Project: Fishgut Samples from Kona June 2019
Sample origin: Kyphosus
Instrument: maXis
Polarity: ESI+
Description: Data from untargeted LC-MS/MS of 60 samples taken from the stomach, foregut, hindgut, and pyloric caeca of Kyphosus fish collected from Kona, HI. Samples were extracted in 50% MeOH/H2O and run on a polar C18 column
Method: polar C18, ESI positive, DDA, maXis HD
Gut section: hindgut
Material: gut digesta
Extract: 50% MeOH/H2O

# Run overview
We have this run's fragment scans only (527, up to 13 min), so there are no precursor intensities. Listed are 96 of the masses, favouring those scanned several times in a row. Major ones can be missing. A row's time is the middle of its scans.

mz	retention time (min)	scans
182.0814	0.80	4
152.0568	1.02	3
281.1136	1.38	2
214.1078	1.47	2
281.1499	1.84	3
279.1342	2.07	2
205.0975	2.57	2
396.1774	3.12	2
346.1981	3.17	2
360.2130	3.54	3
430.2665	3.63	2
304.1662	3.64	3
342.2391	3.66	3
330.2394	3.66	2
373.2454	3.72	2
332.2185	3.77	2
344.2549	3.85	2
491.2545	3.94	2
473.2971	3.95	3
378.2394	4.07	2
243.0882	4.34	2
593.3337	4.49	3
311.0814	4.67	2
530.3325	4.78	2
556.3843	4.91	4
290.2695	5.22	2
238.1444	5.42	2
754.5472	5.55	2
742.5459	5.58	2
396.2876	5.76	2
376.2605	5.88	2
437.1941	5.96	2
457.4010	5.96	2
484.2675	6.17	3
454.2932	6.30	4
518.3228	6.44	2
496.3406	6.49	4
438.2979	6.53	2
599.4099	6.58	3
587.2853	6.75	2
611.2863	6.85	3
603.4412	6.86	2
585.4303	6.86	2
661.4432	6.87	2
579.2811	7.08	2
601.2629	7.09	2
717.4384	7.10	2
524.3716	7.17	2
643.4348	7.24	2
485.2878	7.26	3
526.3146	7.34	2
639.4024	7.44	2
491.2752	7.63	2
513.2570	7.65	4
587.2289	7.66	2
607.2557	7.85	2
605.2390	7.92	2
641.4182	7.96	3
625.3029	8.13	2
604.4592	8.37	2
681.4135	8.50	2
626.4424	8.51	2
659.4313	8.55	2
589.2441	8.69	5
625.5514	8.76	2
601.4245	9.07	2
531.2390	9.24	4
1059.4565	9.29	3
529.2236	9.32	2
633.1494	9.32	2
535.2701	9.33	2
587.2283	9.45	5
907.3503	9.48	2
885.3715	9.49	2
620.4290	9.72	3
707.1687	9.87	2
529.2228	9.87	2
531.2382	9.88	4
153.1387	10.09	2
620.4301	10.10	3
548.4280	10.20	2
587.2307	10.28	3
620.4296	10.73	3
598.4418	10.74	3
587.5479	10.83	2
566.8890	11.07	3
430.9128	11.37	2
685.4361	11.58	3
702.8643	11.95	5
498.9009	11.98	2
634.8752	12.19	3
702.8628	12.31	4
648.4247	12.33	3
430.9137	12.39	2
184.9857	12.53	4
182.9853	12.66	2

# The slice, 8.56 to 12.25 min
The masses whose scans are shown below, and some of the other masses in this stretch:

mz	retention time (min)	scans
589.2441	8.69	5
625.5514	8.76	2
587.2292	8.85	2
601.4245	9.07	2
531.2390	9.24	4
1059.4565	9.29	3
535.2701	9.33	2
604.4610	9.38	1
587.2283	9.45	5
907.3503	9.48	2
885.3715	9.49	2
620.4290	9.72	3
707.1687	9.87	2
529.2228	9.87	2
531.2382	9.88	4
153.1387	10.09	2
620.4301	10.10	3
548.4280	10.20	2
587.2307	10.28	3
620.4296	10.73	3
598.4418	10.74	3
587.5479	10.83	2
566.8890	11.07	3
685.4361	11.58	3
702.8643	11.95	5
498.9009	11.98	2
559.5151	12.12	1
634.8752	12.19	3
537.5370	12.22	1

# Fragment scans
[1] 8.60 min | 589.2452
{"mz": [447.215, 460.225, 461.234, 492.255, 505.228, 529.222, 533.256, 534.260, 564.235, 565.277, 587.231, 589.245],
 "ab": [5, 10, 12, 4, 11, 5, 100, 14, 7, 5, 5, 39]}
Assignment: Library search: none. Tentative formulas, best first: C29H42NaO9S+, score 0.14.

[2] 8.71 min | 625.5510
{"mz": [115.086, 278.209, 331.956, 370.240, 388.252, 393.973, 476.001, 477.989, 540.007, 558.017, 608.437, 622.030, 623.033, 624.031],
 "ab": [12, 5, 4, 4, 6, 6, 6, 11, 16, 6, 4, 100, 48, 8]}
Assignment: The ion is C37H73N2O5+. Some main peaks are unassigned, so the spectrum may be mixed.

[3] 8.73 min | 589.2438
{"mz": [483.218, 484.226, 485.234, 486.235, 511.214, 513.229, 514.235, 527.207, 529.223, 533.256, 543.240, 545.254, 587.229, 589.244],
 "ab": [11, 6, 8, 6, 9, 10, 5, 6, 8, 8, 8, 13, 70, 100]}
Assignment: Tentative composition C35H33N4O5+.
Structure candidates for C35H32N4O5 [M+H]+, most likely first:
0.47 C=Cc1c(C)c2cc3nc(c4c5[nH]c(cc6nc(cc1[nH]2)C(C)=C6CC)c(C)c5C(=O)C4C(=O)OC)C(C=CC(=O)O)=C3C
0.53 something else
Peak formulas, by exact mass:
m/z 511.214 C33H27N4O2+
m/z 513.229 C33H29N4O2+
m/z 527.207 C33H27N4O3+
m/z 529.223 C33H29N4O3+
m/z 533.256 C33H33N4O3+
m/z 543.240 C34H31N4O3+
m/z 545.254 C34H33N4O3+
m/z 589.244 C35H33N4O5+ (precursor)

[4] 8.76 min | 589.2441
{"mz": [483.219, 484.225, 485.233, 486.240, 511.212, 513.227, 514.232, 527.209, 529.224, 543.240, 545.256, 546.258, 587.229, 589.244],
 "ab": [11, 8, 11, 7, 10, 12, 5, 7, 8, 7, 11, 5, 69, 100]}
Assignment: Tentative composition C35H33N4O5+.

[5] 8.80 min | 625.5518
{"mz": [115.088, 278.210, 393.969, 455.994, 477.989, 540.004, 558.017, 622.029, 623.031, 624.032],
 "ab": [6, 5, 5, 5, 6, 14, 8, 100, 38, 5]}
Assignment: The ion is C37H73N2O5+. Some main peaks are unassigned, so the spectrum may be mixed.

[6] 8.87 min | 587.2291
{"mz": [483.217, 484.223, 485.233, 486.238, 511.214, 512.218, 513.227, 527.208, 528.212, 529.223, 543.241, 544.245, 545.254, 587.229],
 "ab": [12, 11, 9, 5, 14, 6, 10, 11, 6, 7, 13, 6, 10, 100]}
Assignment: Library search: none. No formula scored well. Precursor loses CO2 to 543.241, C2H4O2 to 527.208, C2H2O3 to 513.227.

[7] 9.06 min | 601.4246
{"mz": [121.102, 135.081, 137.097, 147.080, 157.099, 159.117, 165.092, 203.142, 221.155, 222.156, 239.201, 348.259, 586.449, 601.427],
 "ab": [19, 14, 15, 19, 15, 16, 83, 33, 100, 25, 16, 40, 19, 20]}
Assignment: The ion is C40H57O4+. Class: Prenol lipids.
Peak formulas, by exact mass:
m/z 121.102 C9H13+
m/z 135.081 C9H11O+
m/z 137.097 C9H13O+
m/z 147.080 C10H11O+
m/z 159.117 C12H15+
m/z 165.092 C10H13O2+
m/z 221.155 C14H21O2+
m/z 239.201 C15H27O2+
m/z 601.427 C40H57O4+ (precursor)

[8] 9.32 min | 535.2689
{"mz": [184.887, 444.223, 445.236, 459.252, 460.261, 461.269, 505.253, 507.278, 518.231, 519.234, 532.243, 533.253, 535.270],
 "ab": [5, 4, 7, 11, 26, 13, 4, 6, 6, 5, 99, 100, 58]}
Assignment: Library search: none. Tentative formulas, best first: C24H43N2O9S+, score 0.09. Precursor loses C2H2O3 to 461.269.

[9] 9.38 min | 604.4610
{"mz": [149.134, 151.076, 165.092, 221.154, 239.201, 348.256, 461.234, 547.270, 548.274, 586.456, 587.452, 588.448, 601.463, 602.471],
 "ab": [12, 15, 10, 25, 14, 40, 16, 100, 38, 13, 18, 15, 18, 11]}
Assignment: Tentative composition C33H66NO6S+. Some main peaks are unassigned, so the spectrum may be mixed.

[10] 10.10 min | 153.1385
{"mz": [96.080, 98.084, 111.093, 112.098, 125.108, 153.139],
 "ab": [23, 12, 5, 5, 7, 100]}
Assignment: 1,8-Diazabicyclo[5.4.0]undec-7-ene, C9H16N2, [M+H]+, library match (level 2). SMILES C1CCC2=NCCCN2CC1.
Peak formulas, by exact mass:
m/z 96.080 C6H10N+
m/z 111.093 C6H11N2+
m/z 125.108 C7H13N2+
m/z 153.139 C9H17N2+ (precursor)

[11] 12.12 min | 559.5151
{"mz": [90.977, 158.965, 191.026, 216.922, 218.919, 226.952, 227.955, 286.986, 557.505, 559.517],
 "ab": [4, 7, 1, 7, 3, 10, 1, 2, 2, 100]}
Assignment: Likely inorganic or metal-containing ion.

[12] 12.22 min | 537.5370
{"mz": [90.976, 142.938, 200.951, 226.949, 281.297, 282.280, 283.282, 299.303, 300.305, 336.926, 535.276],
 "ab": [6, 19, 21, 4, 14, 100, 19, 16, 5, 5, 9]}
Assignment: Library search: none. Tentative formulas, best first: C34H69N2O2+, score 0.08.

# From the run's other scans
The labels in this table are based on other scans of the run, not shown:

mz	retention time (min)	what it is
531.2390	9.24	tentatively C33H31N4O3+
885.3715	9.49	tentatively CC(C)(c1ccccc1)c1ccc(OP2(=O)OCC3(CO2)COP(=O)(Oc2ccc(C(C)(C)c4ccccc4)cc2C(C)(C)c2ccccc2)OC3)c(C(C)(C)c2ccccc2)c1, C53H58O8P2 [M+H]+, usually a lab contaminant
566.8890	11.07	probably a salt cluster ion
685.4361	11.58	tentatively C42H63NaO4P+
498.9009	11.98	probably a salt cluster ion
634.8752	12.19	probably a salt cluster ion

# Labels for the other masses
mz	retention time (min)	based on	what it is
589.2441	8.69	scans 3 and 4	tentatively C35H33N4O5+
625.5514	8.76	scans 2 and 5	probably C37H73N2O5+ (the spectrum may be mixed)
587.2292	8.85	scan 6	unlabelled
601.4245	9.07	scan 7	C40H57O4+
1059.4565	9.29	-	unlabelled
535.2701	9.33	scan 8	unlabelled
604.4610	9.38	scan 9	tentatively C33H66NO6S+ (the spectrum may be mixed)
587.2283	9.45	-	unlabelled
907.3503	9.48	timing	probably [M+Na]+ of the molecule that gives 885.3715 (C53H58O8P2), usually a lab contaminant
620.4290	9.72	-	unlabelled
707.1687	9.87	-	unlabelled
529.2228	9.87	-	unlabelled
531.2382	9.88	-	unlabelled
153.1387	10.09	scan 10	putatively 1,8-Diazabicyclo[5.4.0]undec-7-ene, C9H16N2 [M+H]+, usually a lab contaminant
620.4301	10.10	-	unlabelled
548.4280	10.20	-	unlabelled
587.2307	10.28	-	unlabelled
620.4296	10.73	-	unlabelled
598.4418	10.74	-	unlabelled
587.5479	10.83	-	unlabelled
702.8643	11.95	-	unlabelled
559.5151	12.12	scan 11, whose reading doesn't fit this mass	unlabelled
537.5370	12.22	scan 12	unlabelled

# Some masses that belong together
- At 9.49 min, 2 masses probably come from one molecule, tentatively CC(C)(c1ccccc1)c1ccc(OP2(=O)OCC3(CO2)COP(=O)(Oc2ccc(C(C)(C)c4ccccc4)cc2C(C)(C)c2ccccc2)OC3)c(C(C)(C)c2ccccc2)c1 (C53H58O8P2), usually a lab contaminant: 885.3715 [M+H]+ and 907.3503 [M+Na]+.